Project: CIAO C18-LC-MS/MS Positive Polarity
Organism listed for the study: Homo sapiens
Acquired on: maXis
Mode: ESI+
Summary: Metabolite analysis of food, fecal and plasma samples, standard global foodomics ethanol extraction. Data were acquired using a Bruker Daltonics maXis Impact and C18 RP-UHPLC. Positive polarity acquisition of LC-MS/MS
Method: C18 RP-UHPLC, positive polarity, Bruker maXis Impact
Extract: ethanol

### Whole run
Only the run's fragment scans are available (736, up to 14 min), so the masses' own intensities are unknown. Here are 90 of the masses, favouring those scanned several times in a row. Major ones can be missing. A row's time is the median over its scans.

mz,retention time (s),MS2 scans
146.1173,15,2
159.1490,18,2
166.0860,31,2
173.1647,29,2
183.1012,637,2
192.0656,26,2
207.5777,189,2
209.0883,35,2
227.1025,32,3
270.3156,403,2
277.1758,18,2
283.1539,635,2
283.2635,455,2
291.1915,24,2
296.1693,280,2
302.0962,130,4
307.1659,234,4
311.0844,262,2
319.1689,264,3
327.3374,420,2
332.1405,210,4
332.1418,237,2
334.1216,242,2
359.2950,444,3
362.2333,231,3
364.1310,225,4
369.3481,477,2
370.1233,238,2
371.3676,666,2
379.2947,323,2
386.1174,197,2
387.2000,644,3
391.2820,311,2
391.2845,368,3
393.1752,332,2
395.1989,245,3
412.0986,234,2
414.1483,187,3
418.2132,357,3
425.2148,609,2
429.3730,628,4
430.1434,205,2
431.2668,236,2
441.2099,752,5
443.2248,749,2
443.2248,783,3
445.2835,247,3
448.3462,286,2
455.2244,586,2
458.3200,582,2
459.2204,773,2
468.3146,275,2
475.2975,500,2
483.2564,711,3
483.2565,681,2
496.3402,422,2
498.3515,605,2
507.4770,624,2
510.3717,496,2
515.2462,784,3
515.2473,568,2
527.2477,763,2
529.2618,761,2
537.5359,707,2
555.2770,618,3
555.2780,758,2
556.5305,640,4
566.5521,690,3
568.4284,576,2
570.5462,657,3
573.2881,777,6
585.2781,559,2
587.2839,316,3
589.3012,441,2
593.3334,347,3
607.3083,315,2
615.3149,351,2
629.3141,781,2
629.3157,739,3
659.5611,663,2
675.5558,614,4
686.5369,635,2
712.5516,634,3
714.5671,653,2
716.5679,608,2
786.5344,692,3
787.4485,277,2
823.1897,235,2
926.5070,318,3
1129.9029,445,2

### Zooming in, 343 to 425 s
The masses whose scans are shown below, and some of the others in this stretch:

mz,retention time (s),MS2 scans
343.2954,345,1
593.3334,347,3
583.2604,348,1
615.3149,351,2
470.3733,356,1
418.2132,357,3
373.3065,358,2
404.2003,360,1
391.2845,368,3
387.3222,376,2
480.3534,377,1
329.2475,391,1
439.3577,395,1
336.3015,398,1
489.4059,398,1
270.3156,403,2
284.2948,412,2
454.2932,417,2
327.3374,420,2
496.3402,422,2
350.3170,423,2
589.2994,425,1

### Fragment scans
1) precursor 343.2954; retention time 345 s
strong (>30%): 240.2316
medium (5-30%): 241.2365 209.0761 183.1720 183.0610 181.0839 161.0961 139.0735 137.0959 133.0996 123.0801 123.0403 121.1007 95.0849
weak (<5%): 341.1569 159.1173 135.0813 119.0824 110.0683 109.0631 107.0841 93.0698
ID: Ion formula C19H39N2O3+; adduct and structure open. Estimated probability 0.99. Class: Carboxylic acids and derivatives.
Annotated peaks: 93.0698 = C7H9+; 95.0849 = C7H11+; 121.1007 = C9H13+; 137.0959 = C9H13O+; 159.1173 = C12H15+; 161.0961 = C11H13O+; 240.2316 = C15H30NO+

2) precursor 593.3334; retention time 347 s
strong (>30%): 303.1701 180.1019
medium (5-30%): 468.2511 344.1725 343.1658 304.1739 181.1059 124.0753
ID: Tentatively Urobilinogen, CCC1=C(C)C(Cc2[nH]c(Cc3[nH]c(CC4NC(=O)C(C)=C4CC)c(C)c3CCC(=O)O)c(CCC(=O)O)c2C)NC1=O (C33H44N4O6, [M+H]+). Estimated probability 0.65. Class: Tetrapyrroles and derivatives.
Structure candidates for C33H44N4O6 [M+H]+, most likely first: Urobilinogen, CCC1=C(C)C(Cc2[nH]c(Cc3[nH]c(CC4NC(=O)C(C)=C4CC)c(C)c3CCC(=O)O)c(CCC(=O)O)c2C)NC1=O (0.65); CCC1=C(C)C(Cc2[nH]c(Cc3[nH]c(CC4NC(=O)C(CC)=C4C)c(C)c3CCC(=O)O)c(CCC(=O)O)c2C)NC1=O (0.06); something else (0.29)
Annotated peaks: 124.0753 = C7H10NO+; 180.1019 = C10H14NO2+; 303.1701 = C17H23N2O3+; 343.1658 = C19H23N2O4+; 344.1725 = C19H24N2O4+•; 468.2511 = C31H34NO3+

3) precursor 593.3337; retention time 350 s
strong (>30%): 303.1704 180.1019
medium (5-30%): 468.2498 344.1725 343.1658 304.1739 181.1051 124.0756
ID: Tentatively Urobilinogen, CCC1=C(C)C(Cc2[nH]c(Cc3[nH]c(CC4NC(=O)C(C)=C4CC)c(C)c3CCC(=O)O)c(CCC(=O)O)c2C)NC1=O (C33H44N4O6, [M+H]+). Estimated probability 0.69. Class: Tetrapyrroles and derivatives.
Structure candidates for C33H44N4O6 [M+H]+, most likely first: Urobilinogen, CCC1=C(C)C(Cc2[nH]c(Cc3[nH]c(CC4NC(=O)C(C)=C4CC)c(C)c3CCC(=O)O)c(CCC(=O)O)c2C)NC1=O (0.69); CCC1=C(C)C(Cc2[nH]c(Cc3[nH]c(CC4NC(=O)C(CC)=C4C)c(C)c3CCC(=O)O)c(CCC(=O)O)c2C)NC1=O (0.06); something else (0.25)
Annotated peaks: 124.0756 = C7H10NO+; 180.1019 = C10H14NO2+; 303.1704 = C17H23N2O3+; 343.1658 = C19H23N2O4+; 344.1725 = C19H24N2O4+•

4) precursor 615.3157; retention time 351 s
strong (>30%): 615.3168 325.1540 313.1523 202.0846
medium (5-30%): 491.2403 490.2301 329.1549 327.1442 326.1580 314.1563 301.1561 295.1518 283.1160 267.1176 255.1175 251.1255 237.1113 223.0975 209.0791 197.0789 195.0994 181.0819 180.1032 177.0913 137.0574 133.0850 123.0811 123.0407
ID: Elutes with scan 2, and the two masses fit one molecule, C33H44N4O6, as [M+H]+ there and [M+Na]+ here. The ion is then C33H44N4NaO6+.
Structure candidates for C33H44N4O6 [M+Na]+, most likely first: Urobilinogen, CCC1=C(C)C(Cc2[nH]c(Cc3[nH]c(CC4NC(=O)C(C)=C4CC)c(C)c3CCC(=O)O)c(CCC(=O)O)c2C)NC1=O (0.47); something else (0.53)
Annotated peaks: 137.0574 = C6H10NaO2+; 177.0913 = C11H13O2+; 181.0819 = C5H13N2O5+; 195.0994 = C9H16NaO3+; 202.0846 = C10H10N4O+•; 223.0975 = C13H11N4+; 255.1175 = C20H15+; 267.1176 = C21H15+; 301.1561 = C20H22NaO+; 313.1523 = C16H22N2NaO3+; 327.1442 = C17H19N4O3+; 490.2301 = C26H33N3NaO5+; 615.3168 = precursor

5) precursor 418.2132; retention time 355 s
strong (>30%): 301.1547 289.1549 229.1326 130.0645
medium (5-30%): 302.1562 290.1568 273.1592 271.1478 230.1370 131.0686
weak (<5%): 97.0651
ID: Ion C25H28N3O3+, likely [M+H]+ of C25H27N3O3; structure open. Estimated probability 0.87.
Annotated peaks: 97.0651 = C6H9O+; 130.0645 = C9H8N+; 229.1326 = C14H17N2O+; 271.1478 = C21H19+; 273.1592 = C16H21N2O2+; 289.1549 = C16H21N2O3+; 301.1547 = C17H21N2O3+

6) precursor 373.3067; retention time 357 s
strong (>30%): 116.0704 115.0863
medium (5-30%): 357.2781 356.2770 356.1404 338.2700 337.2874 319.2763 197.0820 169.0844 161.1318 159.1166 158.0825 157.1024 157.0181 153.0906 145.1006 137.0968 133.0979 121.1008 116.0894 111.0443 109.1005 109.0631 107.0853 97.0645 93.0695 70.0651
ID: Ion C20H41N2O4+, likely [M+H]+ of C20H40N2O4; structure open. Estimated probability 0.76.
Annotated peaks: 70.0651 = C4H8N+; 93.0695 = C7H9+; 97.0645 = C6H9O+; 107.0853 = C8H11+; 109.1005 = C8H13+; 111.0443 = C6H7O2+; 115.0863 = C5H11N2O+; 116.0704 = C5H10NO2+; 121.1008 = C9H13+; 133.0979 = C5H13N2O2+; 137.0968 = C9H13O+; 145.1006 = C11H13+; 153.0906 = C9H13O2+; 159.1166 = C12H15+; 161.1318 = C12H17+; 356.2770 = C20H38NO4+ loss of NH3

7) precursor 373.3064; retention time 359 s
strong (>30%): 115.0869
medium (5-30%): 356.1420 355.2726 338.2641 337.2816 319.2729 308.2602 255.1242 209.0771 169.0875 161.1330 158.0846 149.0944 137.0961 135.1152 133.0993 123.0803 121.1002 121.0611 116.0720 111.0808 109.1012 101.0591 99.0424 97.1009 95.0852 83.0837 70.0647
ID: Ion C20H41N2O4+, likely [M+H]+ of C20H40N2O4; structure open. This scan alone may not settle the call. Estimated probability 0.71.
Annotated peaks: 70.0647 = C4H8N+; 95.0852 = C7H11+; 97.1009 = C7H13+; 101.0591 = C5H9O2+; 109.1012 = C8H13+; 111.0808 = C7H11O+; 115.0869 = C5H11N2O+; 121.0611 = C3H9N2O3+; 121.1002 = C9H13+; 137.0961 = C9H13O+; 161.1330 = C12H17+; 319.2729 = C20H35N2O+ loss of 3 H2O

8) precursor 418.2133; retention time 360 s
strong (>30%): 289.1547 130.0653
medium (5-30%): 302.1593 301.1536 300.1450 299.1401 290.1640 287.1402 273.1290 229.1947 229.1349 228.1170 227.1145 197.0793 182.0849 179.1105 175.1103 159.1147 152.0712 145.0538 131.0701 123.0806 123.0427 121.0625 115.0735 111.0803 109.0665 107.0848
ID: Ion C25H28N3O3+, likely [M+H]+ of C25H27N3O3; structure open. This scan alone may not settle the call. Estimated probability 0.80.
Annotated peaks: 107.0848 = C8H11+; 111.0803 = C7H11O+; 130.0653 = C9H8N+; 152.0712 = C8H10NO2+; 287.1402 = C19H17N3+•; 289.1547 = C16H21N2O3+; 290.1640 = C19H20N3+; 299.1401 = C20H17N3+•; 301.1536 = C17H21N2O3+

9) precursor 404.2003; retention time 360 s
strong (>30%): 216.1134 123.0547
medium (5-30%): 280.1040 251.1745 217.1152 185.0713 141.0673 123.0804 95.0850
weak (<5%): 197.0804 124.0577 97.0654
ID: Fragments with one fitting formula: 95.0850 C7H11+.

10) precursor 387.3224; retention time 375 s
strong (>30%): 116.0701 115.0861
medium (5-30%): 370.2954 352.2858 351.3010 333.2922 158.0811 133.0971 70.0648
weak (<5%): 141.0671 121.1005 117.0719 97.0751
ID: [M+H]+ of C21H42N2O4; a weak lead is 3-hydroxyhexadecanoyl ornithine, CCCCCCCCCCCCCC(O)CC(=O)NC(CCCN)C(=O)O or something close to it. Estimated probability 0.58. Class: Carboxylic acids and derivatives.
Annotated peaks: 70.0648 = C4H8N+; 97.0751 = C5H9N2+; 115.0861 = C5H11N2O+; 116.0701 = C5H10NO2+; 121.1005 = C9H13+; 133.0971 = C5H13N2O2+; 158.0811 = C7H12NO3+; 351.3010 = C21H39N2O2+ loss of 2 H2O; 370.2954 = C21H40NO4+ loss of NH3

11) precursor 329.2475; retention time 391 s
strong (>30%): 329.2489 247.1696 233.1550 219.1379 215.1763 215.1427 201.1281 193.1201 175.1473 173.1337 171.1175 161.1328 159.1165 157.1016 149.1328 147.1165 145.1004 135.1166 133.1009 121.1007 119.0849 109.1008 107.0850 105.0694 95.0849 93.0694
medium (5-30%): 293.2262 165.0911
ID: Level 3: C22H32O2 | [M+H]+ | FA 22:6 or isomer. Class: fatty acid.
Annotated peaks: 93.0694 = C7H9+; 95.0849 = C7H11+; 105.0694 = C8H9+; 107.0850 = C8H11+; 109.1008 = C8H13+; 119.0849 = C9H11+; 121.1007 = C9H13+; 133.1009 = C10H13+; 135.1166 = C10H15+; 145.1004 = C11H13+; 147.1165 = C11H15+; 149.1328 = C11H17+; 157.1016 = C12H13+; 159.1165 = C12H15+; 161.1328 = C12H17+; 175.1473 = C13H19+; 247.1696 = C16H23O2+ loss of C6H10; 293.2262 = C22H29+ loss of 2 H2O; 329.2489 = precursor

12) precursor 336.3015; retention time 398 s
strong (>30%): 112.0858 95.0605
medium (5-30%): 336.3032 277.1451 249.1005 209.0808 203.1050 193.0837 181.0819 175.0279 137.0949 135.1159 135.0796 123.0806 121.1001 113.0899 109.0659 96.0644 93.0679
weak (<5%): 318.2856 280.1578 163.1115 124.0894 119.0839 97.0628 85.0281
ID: Fragments with one fitting formula: 135.1159 C10H15+, 95.0605 C5H7N2+.

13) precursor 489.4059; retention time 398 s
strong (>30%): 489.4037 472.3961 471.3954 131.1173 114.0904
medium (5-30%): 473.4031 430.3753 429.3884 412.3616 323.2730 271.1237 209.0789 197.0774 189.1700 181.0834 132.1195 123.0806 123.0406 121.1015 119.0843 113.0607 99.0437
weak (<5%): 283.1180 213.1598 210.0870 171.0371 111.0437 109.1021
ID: Ion C30H53N2O3+, likely [M+H]+ of C30H52N2O3; structure open. Estimated probability 0.81. Class: Steroids and steroid derivatives.
Structure candidates for C30H52N2O3 [M+H]+, most likely first: CC(=O)NCCCCNC(=O)CCC(C)C1CCC2C3CCC4CC(O)CCC4(C)C3CCC12C (in silico) (0.15); CC(CCC(=O)N1CCN(CCO)CC1)C1CCC2C3CCC4CC(O)CCC4(C)C3CCC12C (0.10); something else (0.75)
Annotated peaks: 99.0437 = C5H7O2+; 111.0437 = C6H7O2+; 114.0904 = C6H12NO+; 119.0843 = C9H11+; 121.1015 = C9H13+; 131.1173 = C6H15N2O+; 213.1598 = C11H21N2O2+; 471.3954 = C30H51N2O2+ loss of H2O; 489.4037 = precursor

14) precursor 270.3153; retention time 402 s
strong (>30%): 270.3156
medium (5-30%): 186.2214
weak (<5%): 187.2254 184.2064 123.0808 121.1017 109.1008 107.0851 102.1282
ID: Ion formula C18H40N+; adduct and structure open. This scan alone may not settle the call. Estimated probability 0.97.
Annotated peaks: 102.1282 = C6H16N+; 184.2064 = C12H26N+ loss of C6H14; 186.2214 = C12H28N+ loss of C6H12; 270.3156 = precursor

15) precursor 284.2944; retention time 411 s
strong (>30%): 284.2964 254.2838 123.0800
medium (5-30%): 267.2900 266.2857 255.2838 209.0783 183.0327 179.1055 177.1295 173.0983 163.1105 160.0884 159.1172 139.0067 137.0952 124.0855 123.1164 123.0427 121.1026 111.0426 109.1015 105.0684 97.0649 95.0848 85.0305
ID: Mass differences fit CH2O to 254.2838. Formula candidates: C18H38NO+, score 0.90. Top candidate: [M+H]+ of C18H37NO. If C18H38NO+: fragments: 254.2838 C17H36N+, 123.1164 C9H15+, 109.1015 C8H13+, 97.0649 C6H9O+, 95.0848 C7H11+.

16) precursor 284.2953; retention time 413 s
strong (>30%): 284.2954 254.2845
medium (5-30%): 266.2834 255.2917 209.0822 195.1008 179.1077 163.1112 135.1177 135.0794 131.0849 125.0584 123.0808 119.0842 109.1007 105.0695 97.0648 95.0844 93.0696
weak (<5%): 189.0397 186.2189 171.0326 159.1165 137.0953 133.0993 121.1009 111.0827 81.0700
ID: Ion formula C18H38NO+; adduct and structure open. Estimated probability 1.00.
Annotated peaks: 81.0700 = C6H9+; 93.0696 = C7H9+; 95.0844 = C7H11+; 97.0648 = C6H9O+; 109.1007 = C8H13+; 121.1009 = C9H13+; 254.2845 = C17H36N+ loss of CH2O; 266.2834 = C18H36N+ loss of H2O; 284.2954 = precursor

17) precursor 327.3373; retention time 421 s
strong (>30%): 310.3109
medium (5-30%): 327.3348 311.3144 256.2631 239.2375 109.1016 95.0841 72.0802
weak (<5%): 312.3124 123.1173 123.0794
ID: Ion C20H43N2O+, likely [M+H]+ of C20H42N2O; structure open. Estimated probability 0.95. Class: Fatty Acyls.
Annotated peaks: 72.0802 = C4H10N+; 109.1016 = C8H13+; 123.1173 = C9H15+; 239.2375 = C16H31O+ loss of C4H12N2; 256.2631 = C16H34NO+ loss of C4H9N; 310.3109 = C20H40NO+ loss of NH3; 327.3348 = precursor

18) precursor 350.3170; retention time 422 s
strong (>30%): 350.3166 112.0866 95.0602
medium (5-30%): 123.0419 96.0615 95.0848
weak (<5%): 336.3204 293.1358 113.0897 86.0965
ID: Ion C21H40N3O+, likely [M+H]+ of C21H39N3O; structure open. Estimated probability 0.96. Class: Fatty Acyls.
Annotated peaks: 86.0965 = C5H12N+; 95.0602 = C5H7N2+; 95.0848 = C7H11+; 112.0866 = C5H10N3+; 350.3166 = precursor

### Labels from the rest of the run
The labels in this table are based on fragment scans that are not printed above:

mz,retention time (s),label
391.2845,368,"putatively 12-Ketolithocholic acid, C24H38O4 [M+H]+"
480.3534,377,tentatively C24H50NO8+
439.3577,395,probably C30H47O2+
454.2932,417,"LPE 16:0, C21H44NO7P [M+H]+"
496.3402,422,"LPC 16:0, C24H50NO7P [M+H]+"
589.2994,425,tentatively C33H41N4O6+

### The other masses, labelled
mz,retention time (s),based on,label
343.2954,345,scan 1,C19H39N2O3+
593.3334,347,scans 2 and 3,"tentatively Urobilinogen, C33H44N4O6 [M+H]+"
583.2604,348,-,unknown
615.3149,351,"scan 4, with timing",probably [M+Na]+ of the molecule that gives 593.3334 (tentatively Urobilinogen)
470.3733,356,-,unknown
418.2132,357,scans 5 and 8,probably C25H27N3O3 [M+H]+
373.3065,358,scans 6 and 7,probably C20H40N2O4 [M+H]+
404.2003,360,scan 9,unknown
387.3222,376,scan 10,"tentatively 3-hydroxyhexadecanoyl ornithine or an isomer, C21H42N2O4 [M+H]+"
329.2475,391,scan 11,"tentatively FA 22:6 or an isomer, C22H32O2 [M+H]+"
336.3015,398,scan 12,unknown
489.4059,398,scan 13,probably C30H52N2O3 [M+H]+
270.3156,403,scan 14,probably C18H40N+
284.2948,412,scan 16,C18H38NO+
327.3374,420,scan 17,probably C20H42N2O [M+H]+
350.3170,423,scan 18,probably C21H39N3O [M+H]+

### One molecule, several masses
- At 347 s, 2 masses probably come from one molecule, tentatively Urobilinogen (C33H44N4O6): 593.3334 [M+H]+ and 615.3149 [M+Na]+.